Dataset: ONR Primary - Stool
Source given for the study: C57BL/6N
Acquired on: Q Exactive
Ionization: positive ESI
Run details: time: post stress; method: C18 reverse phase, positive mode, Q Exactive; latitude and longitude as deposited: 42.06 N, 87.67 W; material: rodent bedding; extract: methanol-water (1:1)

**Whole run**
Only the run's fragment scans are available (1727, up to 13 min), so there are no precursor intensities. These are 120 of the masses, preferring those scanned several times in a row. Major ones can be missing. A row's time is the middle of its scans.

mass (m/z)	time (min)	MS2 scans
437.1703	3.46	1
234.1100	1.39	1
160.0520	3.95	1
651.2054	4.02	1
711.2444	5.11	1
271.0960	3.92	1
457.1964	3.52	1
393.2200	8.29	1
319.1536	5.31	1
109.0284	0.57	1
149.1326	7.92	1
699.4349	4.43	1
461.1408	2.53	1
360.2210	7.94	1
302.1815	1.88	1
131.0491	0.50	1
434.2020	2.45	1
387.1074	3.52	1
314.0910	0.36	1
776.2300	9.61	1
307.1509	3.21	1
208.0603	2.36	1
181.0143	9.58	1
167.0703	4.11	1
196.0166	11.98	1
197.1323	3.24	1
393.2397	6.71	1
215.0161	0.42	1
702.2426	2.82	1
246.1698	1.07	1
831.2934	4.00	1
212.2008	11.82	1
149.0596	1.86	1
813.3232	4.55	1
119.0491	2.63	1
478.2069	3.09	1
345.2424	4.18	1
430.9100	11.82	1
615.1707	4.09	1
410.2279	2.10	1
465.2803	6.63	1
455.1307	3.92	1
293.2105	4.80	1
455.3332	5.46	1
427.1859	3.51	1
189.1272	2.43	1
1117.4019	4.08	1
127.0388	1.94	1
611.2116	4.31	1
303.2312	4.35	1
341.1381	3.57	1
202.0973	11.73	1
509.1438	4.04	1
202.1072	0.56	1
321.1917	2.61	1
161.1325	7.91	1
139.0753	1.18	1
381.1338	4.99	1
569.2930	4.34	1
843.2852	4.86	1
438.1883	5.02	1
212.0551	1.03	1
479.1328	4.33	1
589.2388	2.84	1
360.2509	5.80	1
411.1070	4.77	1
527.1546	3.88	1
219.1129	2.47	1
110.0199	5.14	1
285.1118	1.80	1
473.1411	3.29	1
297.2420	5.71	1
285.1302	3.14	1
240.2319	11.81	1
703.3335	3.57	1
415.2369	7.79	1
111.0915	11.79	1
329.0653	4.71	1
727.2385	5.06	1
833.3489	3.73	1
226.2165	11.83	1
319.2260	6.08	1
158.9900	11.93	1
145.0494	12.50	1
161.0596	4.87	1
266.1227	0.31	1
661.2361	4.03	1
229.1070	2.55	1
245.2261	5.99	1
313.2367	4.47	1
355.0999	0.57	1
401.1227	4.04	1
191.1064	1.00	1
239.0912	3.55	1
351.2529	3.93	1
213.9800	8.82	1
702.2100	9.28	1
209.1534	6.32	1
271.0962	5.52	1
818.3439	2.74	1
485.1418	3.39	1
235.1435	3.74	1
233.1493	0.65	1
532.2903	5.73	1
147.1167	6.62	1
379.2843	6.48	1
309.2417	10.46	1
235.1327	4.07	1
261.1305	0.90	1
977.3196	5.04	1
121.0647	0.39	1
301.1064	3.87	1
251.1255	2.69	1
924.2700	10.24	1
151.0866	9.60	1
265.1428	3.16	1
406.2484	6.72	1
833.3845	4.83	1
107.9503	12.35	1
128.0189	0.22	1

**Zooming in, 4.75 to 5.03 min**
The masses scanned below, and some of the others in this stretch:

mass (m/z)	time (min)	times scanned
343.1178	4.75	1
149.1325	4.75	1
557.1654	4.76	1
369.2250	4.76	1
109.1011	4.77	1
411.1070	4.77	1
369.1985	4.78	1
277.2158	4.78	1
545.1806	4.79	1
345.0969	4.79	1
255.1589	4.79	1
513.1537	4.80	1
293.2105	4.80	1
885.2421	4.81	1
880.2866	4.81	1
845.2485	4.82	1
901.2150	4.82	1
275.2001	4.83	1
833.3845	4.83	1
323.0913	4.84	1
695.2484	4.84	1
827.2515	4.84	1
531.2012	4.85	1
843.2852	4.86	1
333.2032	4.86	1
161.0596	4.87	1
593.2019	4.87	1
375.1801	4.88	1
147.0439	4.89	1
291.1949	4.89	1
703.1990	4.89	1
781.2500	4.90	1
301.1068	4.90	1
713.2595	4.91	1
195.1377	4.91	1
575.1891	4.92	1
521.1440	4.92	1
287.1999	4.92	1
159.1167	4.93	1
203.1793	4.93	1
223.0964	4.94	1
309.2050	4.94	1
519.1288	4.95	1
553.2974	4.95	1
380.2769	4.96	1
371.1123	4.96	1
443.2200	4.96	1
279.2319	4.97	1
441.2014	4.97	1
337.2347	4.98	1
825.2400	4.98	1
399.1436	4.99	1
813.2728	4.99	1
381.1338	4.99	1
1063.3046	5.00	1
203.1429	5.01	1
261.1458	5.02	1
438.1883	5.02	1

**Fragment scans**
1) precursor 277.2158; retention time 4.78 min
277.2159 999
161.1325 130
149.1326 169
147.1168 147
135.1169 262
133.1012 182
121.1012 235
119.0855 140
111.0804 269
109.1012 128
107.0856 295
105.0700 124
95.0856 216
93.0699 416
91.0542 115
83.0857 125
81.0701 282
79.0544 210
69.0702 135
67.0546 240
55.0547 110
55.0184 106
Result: Composition C18H29O2+; not identified further. Estimated probability 1.00.
Peak assignments:
- m/z 55.0184 C3H3O+
- m/z 55.0547 C4H7+
- m/z 67.0546 C5H7+
- m/z 69.0702 C5H9+
- m/z 79.0544 C6H7+
- m/z 81.0701 C6H9+
- m/z 83.0857 C6H11+
- m/z 91.0542 C7H7+
- m/z 93.0699 C7H9+
- m/z 95.0856 C7H11+
- m/z 105.0700 C8H9+
- m/z 107.0856 C8H11+
- m/z 109.1012 C8H13+
- m/z 111.0804 C7H11O+
- m/z 119.0855 C9H11+
- m/z 121.1012 C9H13+
- m/z 133.1012 C10H13+
- m/z 135.1169 C10H15+
- m/z 147.1168 C11H15+
- m/z 149.1326 C11H17+
- m/z 161.1325 C12H17+
- m/z 277.2159 C18H29O2+ (precursor)

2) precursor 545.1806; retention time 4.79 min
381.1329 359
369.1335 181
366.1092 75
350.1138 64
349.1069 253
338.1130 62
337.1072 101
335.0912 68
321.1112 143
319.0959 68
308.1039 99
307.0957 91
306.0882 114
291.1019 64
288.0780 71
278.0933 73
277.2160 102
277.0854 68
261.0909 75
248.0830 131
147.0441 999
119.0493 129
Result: Composition C31H29O9+; not identified further. Estimated probability 0.92.
Peak assignments:
- m/z 119.0493 C8H7O+
- m/z 147.0441 C9H7O2+
- m/z 248.0830 C17H12O2+•
- m/z 261.0909 C18H13O2+
- m/z 277.0854 C18H13O3+
- m/z 291.1019 C19H15O3+
- m/z 306.0882 C19H14O4+•
- m/z 307.0957 C19H15O4+
- m/z 319.0959 C20H15O4+
- m/z 321.1112 C20H17O4+
- m/z 335.0912 C20H15O5+
- m/z 337.1072 C20H17O5+
- m/z 349.1069 C21H17O5+
- m/z 369.1335 C21H21O6+
- m/z 381.1329 C22H21O6+

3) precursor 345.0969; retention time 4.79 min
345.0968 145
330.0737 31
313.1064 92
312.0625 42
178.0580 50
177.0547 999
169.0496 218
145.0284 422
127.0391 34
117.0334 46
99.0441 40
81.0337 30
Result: Ion formula probably C18H17O7+. Estimated probability 0.57.
Possible structures for C18H16O7 [M+H]+ (probability):
- COc1cc(C=CC(=O)Oc2ccc(C(=O)O)cc2OC)ccc1O: 0.24
- COC(=O)c1ccc(OC(=O)C=Cc2ccc(O)c(OC)c2)c(O)c1: 0.12
- none of these: 0.64
Peak assignments:
- m/z 99.0441 C5H7O2+
- m/z 117.0334 C8H5O+
- m/z 145.0284 C9H5O2+
- m/z 169.0496 C8H9O4+
- m/z 177.0547 C10H9O3+
- m/z 345.0968 C18H17O7+ (precursor)

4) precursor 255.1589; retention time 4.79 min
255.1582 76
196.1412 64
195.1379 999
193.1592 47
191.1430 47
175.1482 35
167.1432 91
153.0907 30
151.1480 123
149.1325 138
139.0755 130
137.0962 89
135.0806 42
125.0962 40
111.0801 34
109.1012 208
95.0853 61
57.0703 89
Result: Ion C14H23O4+, likely [M+H]+ of C14H22O4; structure open. Estimated probability 0.91.
Peak assignments:
- m/z 57.0703 C4H9+
- m/z 95.0853 C7H11+
- m/z 109.1012 C8H13+
- m/z 125.0962 C8H13O+
- m/z 135.0806 C9H11O+
- m/z 137.0962 C9H13O+
- m/z 139.0755 C8H11O2+
- m/z 149.1325 C11H17+
- m/z 151.1480 C11H19+
- m/z 167.1432 C11H19O+
- m/z 191.1430 C13H19O+
- m/z 193.1592 C13H21O+
- m/z 195.1379 C12H19O2+
- m/z 255.1582 C14H23O4+ (precursor)

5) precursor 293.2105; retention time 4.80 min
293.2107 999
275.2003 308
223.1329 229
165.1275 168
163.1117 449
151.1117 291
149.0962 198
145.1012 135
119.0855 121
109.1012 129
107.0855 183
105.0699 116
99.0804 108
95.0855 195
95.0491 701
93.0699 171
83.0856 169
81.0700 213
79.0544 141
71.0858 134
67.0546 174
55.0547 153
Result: Composition C18H29O3+; not identified further. Estimated probability 1.00.
Peak assignments:
- m/z 55.0547 C4H7+
- m/z 67.0546 C5H7+
- m/z 71.0858 C5H11+
- m/z 79.0544 C6H7+
- m/z 81.0700 C6H9+
- m/z 83.0856 C6H11+
- m/z 93.0699 C7H9+
- m/z 95.0491 C6H7O+
- m/z 95.0855 C7H11+
- m/z 99.0804 C6H11O+
- m/z 105.0699 C8H9+
- m/z 107.0855 C8H11+
- m/z 109.1012 C8H13+
- m/z 119.0855 C9H11+
- m/z 145.1012 C11H13+
- m/z 149.0962 C10H13O+
- m/z 151.1117 C10H15O+
- m/z 163.1117 C11H15O+
- m/z 165.1275 C11H17O+
- m/z 223.1329 C13H19O3+
- m/z 275.2003 C18H27O2+
- m/z 293.2107 C18H29O3+ (precursor)

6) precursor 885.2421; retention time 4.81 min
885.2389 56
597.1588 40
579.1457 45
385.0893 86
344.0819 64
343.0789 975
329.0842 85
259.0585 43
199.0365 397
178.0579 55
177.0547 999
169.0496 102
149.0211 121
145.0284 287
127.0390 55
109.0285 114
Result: Tentatively COc1cc(C=CC(=O)OCC2OC(COC(C)=O)(OC3OC(COC(C)=O)C(O)C(OC(C)=O)C3OC(C)=O)C(OC(=O)C=Cc3ccc(O)c(OC)c3)C2O)ccc1O or a related isomer (C40H46O21, [M+Na]+). Estimated probability 0.53. Class: Carboxylic acids and derivatives.
Peak assignments:
- m/z 109.0285 C6H5O2+
- m/z 127.0390 C6H7O3+
- m/z 145.0284 C9H5O2+
- m/z 149.0211 C6H6NaO3+
- m/z 169.0496 C8H9O4+
- m/z 177.0547 C10H9O3+
- m/z 199.0365 C10H8NaO3+
- m/z 259.0585 C12H12NaO5+
- m/z 329.0842 C12H18NaO9+
- m/z 343.0789 C16H16NaO7+
- m/z 385.0893 C18H18NaO8+
- m/z 579.1457 C28H28NaO12+
- m/z 885.2389 C40H46NaO21+ (precursor)

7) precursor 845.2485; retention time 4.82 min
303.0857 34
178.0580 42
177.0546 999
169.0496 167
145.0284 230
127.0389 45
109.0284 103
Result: Comes out with scan 6, and the two masses fit one molecule, C40H46O21, as [M+Na]+ there and [M+H-H2O]+ here. So this ion is probably C40H45O20+.
Peak assignments:
- m/z 109.0284 C6H5O2+
- m/z 127.0389 C6H7O3+
- m/z 145.0284 C9H5O2+
- m/z 169.0496 C8H9O4+
- m/z 177.0546 C10H9O3+

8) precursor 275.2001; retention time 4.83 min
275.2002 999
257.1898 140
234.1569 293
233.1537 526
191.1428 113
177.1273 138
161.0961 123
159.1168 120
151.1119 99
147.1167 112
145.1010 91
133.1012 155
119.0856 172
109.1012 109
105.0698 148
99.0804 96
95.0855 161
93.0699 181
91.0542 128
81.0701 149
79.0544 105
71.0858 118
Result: Composition C18H27O2+; not identified further. Estimated probability 0.99.
Peak assignments:
- m/z 71.0858 C5H11+
- m/z 79.0544 C6H7+
- m/z 81.0701 C6H9+
- m/z 91.0542 C7H7+
- m/z 93.0699 C7H9+
- m/z 95.0855 C7H11+
- m/z 99.0804 C6H11O+
- m/z 105.0698 C8H9+
- m/z 109.1012 C8H13+
- m/z 119.0856 C9H11+
- m/z 133.1012 C10H13+
- m/z 145.1010 C11H13+
- m/z 147.1167 C11H15+
- m/z 151.1119 C10H15O+
- m/z 159.1168 C12H15+
- m/z 161.0961 C11H13O+
- m/z 177.1273 C12H17O+
- m/z 191.1428 C13H19O+
- m/z 233.1537 C15H21O2+
- m/z 257.1898 C18H25O+
- m/z 275.2002 C18H27O2+ (precursor)

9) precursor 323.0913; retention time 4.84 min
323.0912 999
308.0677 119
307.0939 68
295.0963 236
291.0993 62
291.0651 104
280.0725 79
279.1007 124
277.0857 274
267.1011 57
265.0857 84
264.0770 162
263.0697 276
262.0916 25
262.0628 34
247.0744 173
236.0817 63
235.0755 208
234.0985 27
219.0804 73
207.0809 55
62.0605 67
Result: Composition C19H15O5+; not identified further. Estimated probability 1.00.
Peak assignments:
- m/z 207.0809 C15H11O+
- m/z 219.0804 C16H11O+
- m/z 235.0755 C16H11O2+
- m/z 247.0744 C17H11O2+
- m/z 262.0628 C17H10O3+•
- m/z 263.0697 C17H11O3+
- m/z 264.0770 C17H12O3+•
- m/z 265.0857 C17H13O3+
- m/z 267.1011 C17H15O3+
- m/z 277.0857 C18H13O3+
- m/z 279.1007 C18H15O3+
- m/z 280.0725 C17H12O4+•
- m/z 291.0651 C18H11O4+
- m/z 295.0963 C18H15O4+
- m/z 308.0677 C18H12O5+•
- m/z 323.0912 C19H15O5+ (precursor)

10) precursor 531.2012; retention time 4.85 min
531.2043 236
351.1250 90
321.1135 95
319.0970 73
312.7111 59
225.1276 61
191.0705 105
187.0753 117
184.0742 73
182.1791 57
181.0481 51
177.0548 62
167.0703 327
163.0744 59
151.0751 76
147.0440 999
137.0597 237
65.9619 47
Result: Ion formula probably C31H31O8+. Estimated probability 0.51.
Peak assignments:
- m/z 137.0597 C8H9O2+
- m/z 147.0440 C9H7O2+
- m/z 151.0751 C9H11O2+
- m/z 163.0744 C10H11O2+
- m/z 167.0703 C9H11O3+
- m/z 177.0548 C10H9O3+
- m/z 187.0753 C12H11O2+
- m/z 191.0705 C11H11O3+
- m/z 225.1276 C16H17O+
- m/z 319.0970 C20H15O4+
- m/z 531.2043 C31H31O8+ (precursor)

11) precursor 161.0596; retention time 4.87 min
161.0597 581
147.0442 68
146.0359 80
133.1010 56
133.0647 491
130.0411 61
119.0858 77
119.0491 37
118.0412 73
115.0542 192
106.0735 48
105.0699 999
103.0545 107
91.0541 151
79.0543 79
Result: Composition C10H9O2+; not identified further. Estimated probability 1.00.
Peak assignments:
- m/z 79.0543 C6H7+
- m/z 91.0541 C7H7+
- m/z 103.0545 C8H7+
- m/z 105.0699 C8H9+
- m/z 115.0542 C9H7+
- m/z 133.0647 C9H9O+
- m/z 147.0442 C9H7O2+
- m/z 161.0597 C10H9O2+ (precursor)

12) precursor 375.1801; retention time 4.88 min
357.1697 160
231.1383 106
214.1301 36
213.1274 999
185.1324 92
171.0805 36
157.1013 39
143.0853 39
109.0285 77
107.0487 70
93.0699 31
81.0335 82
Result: Composition C21H27O6+; not identified further. Estimated probability 0.99.
Peak assignments:
- m/z 81.0335 C5H5O+
- m/z 107.0487 C7H7O+
- m/z 109.0285 C6H5O2+
- m/z 185.1324 C14H17+
- m/z 213.1274 C15H17O+
- m/z 231.1383 C15H19O2+
- m/z 357.1697 C21H25O5+

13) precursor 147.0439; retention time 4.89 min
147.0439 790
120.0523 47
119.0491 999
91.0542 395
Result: Composition C9H7O2+; not identified further. Estimated probability 1.00.
Peak assignments:
- m/z 91.0542 C7H7+
- m/z 119.0491 C8H7O+
- m/z 147.0439 C9H7O2+ (precursor)

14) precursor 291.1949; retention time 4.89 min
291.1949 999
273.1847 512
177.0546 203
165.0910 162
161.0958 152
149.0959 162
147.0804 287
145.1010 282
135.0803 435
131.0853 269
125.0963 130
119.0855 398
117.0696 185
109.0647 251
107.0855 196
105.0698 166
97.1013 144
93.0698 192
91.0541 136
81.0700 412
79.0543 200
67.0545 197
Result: Level 3: related to FA 18:4;O, with -H2 (-2.0157 Da). Formula C18H26O3, [M+H]+. Reads as two fewer hydrogens (one more ring or double bond). The formula is firmer than the structure.
Peak assignments:
- m/z 67.0545 C5H7+
- m/z 79.0543 C6H7+
- m/z 81.0700 C6H9+
- m/z 91.0541 C7H7+
- m/z 93.0698 C7H9+
- m/z 97.1013 C7H13+
- m/z 105.0698 C8H9+
- m/z 107.0855 C8H11+
- m/z 109.0647 C7H9O+
- m/z 117.0696 C9H9+
- m/z 119.0855 C9H11+
- m/z 125.0963 C8H13O+
- m/z 131.0853 C10H11+
- m/z 135.0803 C9H11O+
- m/z 145.1010 C11H13+
- m/z 147.0804 C10H11O+
- m/z 149.0959 C10H13O+
- m/z 161.0958 C11H13O+
- m/z 273.1847 C18H25O2+
- m/z 291.1949 C18H27O3+ (precursor)

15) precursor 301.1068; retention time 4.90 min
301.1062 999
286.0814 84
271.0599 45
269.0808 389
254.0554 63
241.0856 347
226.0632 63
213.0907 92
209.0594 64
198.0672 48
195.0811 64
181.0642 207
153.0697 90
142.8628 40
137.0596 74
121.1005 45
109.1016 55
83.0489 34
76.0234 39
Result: Level 3: C17H16O5 | [M+H]+ | 3,4,6-trimethoxyphenanthrene-2,7-diol or isomer | COc1cc2c(ccc3cc(O)c(OC)c(OC)c32)cc1O. Compound class: Benzenoids > Phenanthrenes and derivatives.
Peak assignments:
- m/z 153.0697 C12H9+
- m/z 181.0642 C13H9O+
- m/z 195.0811 C14H11O+
- m/z 198.0672 C13H10O2+•
- m/z 209.0594 C14H9O2+
- m/z 213.0907 C14H13O2+
- m/z 226.0632 C14H10O3+•
- m/z 241.0856 C15H13O3+
- m/z 269.0808 C16H13O4+
- m/z 271.0599 C15H11O5+
- m/z 301.1062 C17H17O5+ (precursor)

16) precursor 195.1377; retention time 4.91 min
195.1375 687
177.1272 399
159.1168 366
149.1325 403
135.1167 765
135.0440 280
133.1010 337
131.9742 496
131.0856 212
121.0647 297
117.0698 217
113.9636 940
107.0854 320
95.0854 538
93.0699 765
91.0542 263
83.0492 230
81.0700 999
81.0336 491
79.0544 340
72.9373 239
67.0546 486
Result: Ion C12H19O2+, likely [M+H]+ of C12H18O2; structure open. Estimated probability 0.93. Class: Lactones.
Peak assignments:
- m/z 67.0546 C5H7+
- m/z 79.0544 C6H7+
- m/z 81.0336 C5H5O+
- m/z 81.0700 C6H9+
- m/z 83.0492 C5H7O+
- m/z 91.0542 C7H7+
- m/z 93.0699 C7H9+
- m/z 95.0854 C7H11+
- m/z 107.0854 C8H11+
- m/z 117.0698 C9H9+
- m/z 121.0647 C8H9O+
- m/z 131.0856 C10H11+
- m/z 133.1010 C10H13+
- m/z 135.1167 C10H15+
- m/z 149.1325 C11H17+
- m/z 159.1168 C12H15+
- m/z 177.1272 C12H17O+
- m/z 195.1375 C12H19O2+ (precursor)

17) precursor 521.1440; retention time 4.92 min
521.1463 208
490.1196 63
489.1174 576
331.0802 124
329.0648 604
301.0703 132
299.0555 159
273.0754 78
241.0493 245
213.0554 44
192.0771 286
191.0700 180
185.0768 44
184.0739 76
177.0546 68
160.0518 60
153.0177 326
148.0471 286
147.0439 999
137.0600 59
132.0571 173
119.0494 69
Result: Neutral losses: CH4O to 489.1174. Low-mass fragments fit 137.0600 C8H9O2+.

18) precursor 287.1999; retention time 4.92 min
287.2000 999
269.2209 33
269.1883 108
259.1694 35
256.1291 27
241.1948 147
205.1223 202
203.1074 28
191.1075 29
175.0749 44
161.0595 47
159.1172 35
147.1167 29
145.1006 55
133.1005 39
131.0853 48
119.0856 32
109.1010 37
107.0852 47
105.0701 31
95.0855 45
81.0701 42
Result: Composition C19H27O2+; not identified further. Estimated probability 0.99.
Possible structures (probability):
- CC1(C)CCCC2(C)C3CC4OC(=O)C=C4C=C3CCC12 as [M+H]+: 0.18
- CC1(O)CCCC2(C)C1CCC13C=C(C(=O)O)C(CCC12)C3 as [M+H-H2O]+: 0.03
- none of these: 0.79
Peak assignments:
- m/z 81.0701 C6H9+
- m/z 95.0855 C7H11+
- m/z 105.0701 C8H9+
- m/z 107.0852 C8H11+
- m/z 109.1010 C8H13+
- m/z 119.0856 C9H11+
- m/z 131.0853 C10H11+
- m/z 133.1005 C10H13+
- m/z 145.1006 C11H13+
- m/z 147.1167 C11H15+
- m/z 159.1172 C12H15+
- m/z 161.0595 C10H9O2+
- m/z 175.0749 C11H11O2+
- m/z 191.1075 C12H15O2+
- m/z 203.1074 C13H15O2+
- m/z 205.1223 C13H17O2+
- m/z 241.1948 C18H25+
- m/z 259.1694 C17H23O2+
- m/z 287.2000 C19H27O2+ (precursor)

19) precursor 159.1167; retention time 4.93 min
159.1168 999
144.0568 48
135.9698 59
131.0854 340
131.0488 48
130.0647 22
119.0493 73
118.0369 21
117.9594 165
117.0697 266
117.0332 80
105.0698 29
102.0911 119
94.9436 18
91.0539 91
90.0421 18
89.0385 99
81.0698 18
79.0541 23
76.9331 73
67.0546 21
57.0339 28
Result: Composition C12H15+; not identified further. May be an in-source fragment. Estimated probability 0.96.
Peak assignments:
- m/z 67.0546 C5H7+
- m/z 79.0541 C6H7+
- m/z 81.0698 C6H9+
- m/z 89.0385 C7H5+
- m/z 91.0539 C7H7+
- m/z 105.0698 C8H9+
- m/z 117.0697 C9H9+
- m/z 131.0854 C10H11+
- m/z 159.1168 C12H15+ (precursor)

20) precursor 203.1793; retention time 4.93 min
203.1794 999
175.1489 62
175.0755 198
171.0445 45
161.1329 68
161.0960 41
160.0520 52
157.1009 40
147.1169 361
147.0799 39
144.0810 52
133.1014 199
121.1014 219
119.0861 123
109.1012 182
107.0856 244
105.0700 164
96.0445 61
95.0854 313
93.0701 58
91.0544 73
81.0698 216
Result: Composition C15H23+; not identified further. Estimated probability 1.00.
Peak assignments:
- m/z 81.0698 C6H9+
- m/z 91.0544 C7H7+
- m/z 93.0701 C7H9+
- m/z 95.0854 C7H11+
- m/z 105.0700 C8H9+
- m/z 107.0856 C8H11+
- m/z 109.1012 C8H13+
- m/z 119.0861 C9H11+
- m/z 121.1014 C9H13+
- m/z 133.1014 C10H13+
- m/z 147.1169 C11H15+
- m/z 161.1329 C12H17+
- m/z 175.1489 C13H19+
- m/z 203.1794 C15H23+ (precursor)

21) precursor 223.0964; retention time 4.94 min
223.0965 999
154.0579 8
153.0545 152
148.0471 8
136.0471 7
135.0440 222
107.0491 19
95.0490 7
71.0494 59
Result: Ion C12H15O4+, likely [M+H]+ of C12H14O4; structure open. Estimated probability 0.82.
Peak assignments:
- m/z 71.0494 C4H7O+
- m/z 107.0491 C7H7O+
- m/z 135.0440 C8H7O2+
- m/z 153.0545 C8H9O3+
- m/z 223.0965 C12H15O4+ (precursor)

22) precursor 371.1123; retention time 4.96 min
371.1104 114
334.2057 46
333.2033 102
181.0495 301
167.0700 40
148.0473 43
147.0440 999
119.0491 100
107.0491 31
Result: Composition C20H19O7+; not identified further. Estimated probability 0.99. Class: Cinnamic acids and derivatives.
Peak assignments:
- m/z 119.0491 C8H7O+
- m/z 147.0440 C9H7O2+
- m/z 167.0700 C9H11O3+
- m/z 181.0495 C9H9O4+
- m/z 371.1104 C20H19O7+ (precursor)

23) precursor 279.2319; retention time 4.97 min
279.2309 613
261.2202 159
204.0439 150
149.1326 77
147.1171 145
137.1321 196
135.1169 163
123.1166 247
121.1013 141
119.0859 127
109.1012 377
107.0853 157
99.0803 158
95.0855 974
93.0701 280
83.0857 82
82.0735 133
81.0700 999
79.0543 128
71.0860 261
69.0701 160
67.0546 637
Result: Composition C18H31O2+; not identified further. Estimated probability 1.00.
Peak assignments:
- m/z 67.0546 C5H7+
- m/z 69.0701 C5H9+
- m/z 71.0860 C5H11+
- m/z 79.0543 C6H7+
- m/z 81.0700 C6H9+
- m/z 83.0857 C6H11+
- m/z 93.0701 C7H9+
- m/z 95.0855 C7H11+
- m/z 99.0803 C6H11O+
- m/z 107.0853 C8H11+
- m/z 109.1012 C8H13+
- m/z 119.0859 C9H11+
- m/z 121.1013 C9H13+
- m/z 123.1166 C9H15+
- m/z 135.1169 C10H15+
- m/z 137.1321 C10H17+
- m/z 147.1171 C11H15+
- m/z 149.1326 C11H17+
- m/z 261.2202 C18H29O+
- m/z 279.2309 C18H31O2+ (precursor)

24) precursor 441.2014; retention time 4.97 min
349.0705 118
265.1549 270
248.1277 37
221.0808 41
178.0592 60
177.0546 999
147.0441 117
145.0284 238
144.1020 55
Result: C24H28N2O6, [M+H]+: Diferuloyl putrescine or an isomer (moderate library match). COc1cc(C=CC(=O)NCCCCNC(=O)C=Cc2ccc(O)c(OC)c2)ccc1O.
Peak assignments:
- m/z 145.0284 C9H5O2+
- m/z 177.0546 C10H9O3+
- m/z 248.1277 C14H18NO3+
- m/z 265.1549 C14H21N2O3+

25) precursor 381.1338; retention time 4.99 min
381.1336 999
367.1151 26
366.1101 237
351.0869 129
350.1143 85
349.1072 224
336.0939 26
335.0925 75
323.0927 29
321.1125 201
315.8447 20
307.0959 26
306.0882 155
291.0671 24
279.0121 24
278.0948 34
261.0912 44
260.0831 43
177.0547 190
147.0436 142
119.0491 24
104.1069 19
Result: Composition C22H21O6+; not identified further. Estimated probability 0.96.
Peak assignments:
- m/z 119.0491 C8H7O+
- m/z 147.0436 C9H7O2+
- m/z 177.0547 C10H9O3+
- m/z 260.0831 C18H12O2+•
- m/z 261.0912 C18H13O2+
- m/z 306.0882 C19H14O4+•
- m/z 307.0959 C19H15O4+
- m/z 321.1125 C20H17O4+
- m/z 349.1072 C21H17O5+
- m/z 350.1143 C21H18O5+•
- m/z 351.0869 C20H15O6+
- m/z 366.1101 C21H18O6+•
- m/z 381.1336 C22H21O6+ (precursor)

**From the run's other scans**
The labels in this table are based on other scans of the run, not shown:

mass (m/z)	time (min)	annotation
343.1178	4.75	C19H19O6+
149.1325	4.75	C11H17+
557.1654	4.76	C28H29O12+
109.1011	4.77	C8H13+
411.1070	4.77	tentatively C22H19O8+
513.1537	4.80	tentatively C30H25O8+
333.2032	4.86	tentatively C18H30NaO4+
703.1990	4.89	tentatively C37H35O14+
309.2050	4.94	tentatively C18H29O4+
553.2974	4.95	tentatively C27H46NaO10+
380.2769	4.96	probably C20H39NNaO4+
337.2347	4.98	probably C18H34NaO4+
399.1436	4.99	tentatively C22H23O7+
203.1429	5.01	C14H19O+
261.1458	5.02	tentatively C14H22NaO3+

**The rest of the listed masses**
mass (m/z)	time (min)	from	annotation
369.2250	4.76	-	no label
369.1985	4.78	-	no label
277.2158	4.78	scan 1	C18H29O2+
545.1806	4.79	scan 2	C31H29O9+
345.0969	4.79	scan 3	tentatively C18H17O7+
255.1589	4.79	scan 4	probably C14H22O4 [M+H]+
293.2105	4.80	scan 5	C18H29O3+
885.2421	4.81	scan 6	tentatively COc1cc(C=CC(=O)OCC2OC(COC(C)=O)(OC3OC(COC(C)=O)C(O)C(OC(C)=O)C3OC(C)=O)C(OC(=O)C=Cc3ccc(O)c(OC)c3)C2O)ccc1O or an isomer, C40H46O21 [M+Na]+
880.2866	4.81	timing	probably [M+NH4]+ of the molecule that gives 885.2421 (C40H46O21)
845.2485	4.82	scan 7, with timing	probably [M+H-H2O]+ of the molecule that gives 885.2421 (C40H46O21)
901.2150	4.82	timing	probably [M+K]+ of the molecule that gives 885.2421 (C40H46O21)
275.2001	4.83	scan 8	C18H27O2+
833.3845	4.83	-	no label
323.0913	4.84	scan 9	C19H15O5+
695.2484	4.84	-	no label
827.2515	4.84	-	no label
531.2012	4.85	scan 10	tentatively C31H31O8+
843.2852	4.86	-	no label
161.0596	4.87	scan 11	C10H9O2+
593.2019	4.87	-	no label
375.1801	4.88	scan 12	C21H27O6+
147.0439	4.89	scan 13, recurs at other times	C9H7O2+ (perhaps background, or a peak's tail)
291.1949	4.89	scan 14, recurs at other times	probably C18H26O3 [M+H]+ (perhaps background, or a peak's tail)
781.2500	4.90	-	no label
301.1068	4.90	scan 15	tentatively 3,4,6-trimethoxyphenanthrene-2,7-diol or an isomer, C17H16O5 [M+H]+
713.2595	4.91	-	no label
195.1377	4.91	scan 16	probably C12H18O2 [M+H]+
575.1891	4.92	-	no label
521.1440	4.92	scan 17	no label
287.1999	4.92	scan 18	C19H27O2+
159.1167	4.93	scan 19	C12H15+
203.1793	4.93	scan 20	C15H23+
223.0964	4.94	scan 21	probably C12H14O4 [M+H]+
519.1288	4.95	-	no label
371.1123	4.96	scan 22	C20H19O7+
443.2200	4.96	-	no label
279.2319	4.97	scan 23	C18H31O2+
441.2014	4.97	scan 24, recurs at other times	tentatively Diferuloyl putrescine or an isomer, C24H28N2O6 [M+H]+ (perhaps background, or a peak's tail)
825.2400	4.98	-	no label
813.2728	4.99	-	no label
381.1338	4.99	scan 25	C22H21O6+
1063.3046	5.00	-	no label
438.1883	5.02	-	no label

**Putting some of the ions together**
- At 4.81 min, 4 masses probably come from one molecule, tentatively COc1cc(C=CC(=O)OCC2OC(COC(C)=O)(OC3OC(COC(C)=O)C(O)C(OC(C)=O)C3OC(C)=O)C(OC(=O)C=Cc3ccc(O)c(OC)c3)C2O)ccc1O or an isomer (C40H46O21): 885.2421 [M+Na]+, 880.2866 [M+NH4]+, 901.2150 [M+K]+ and 845.2485 [M+H-H2O]+.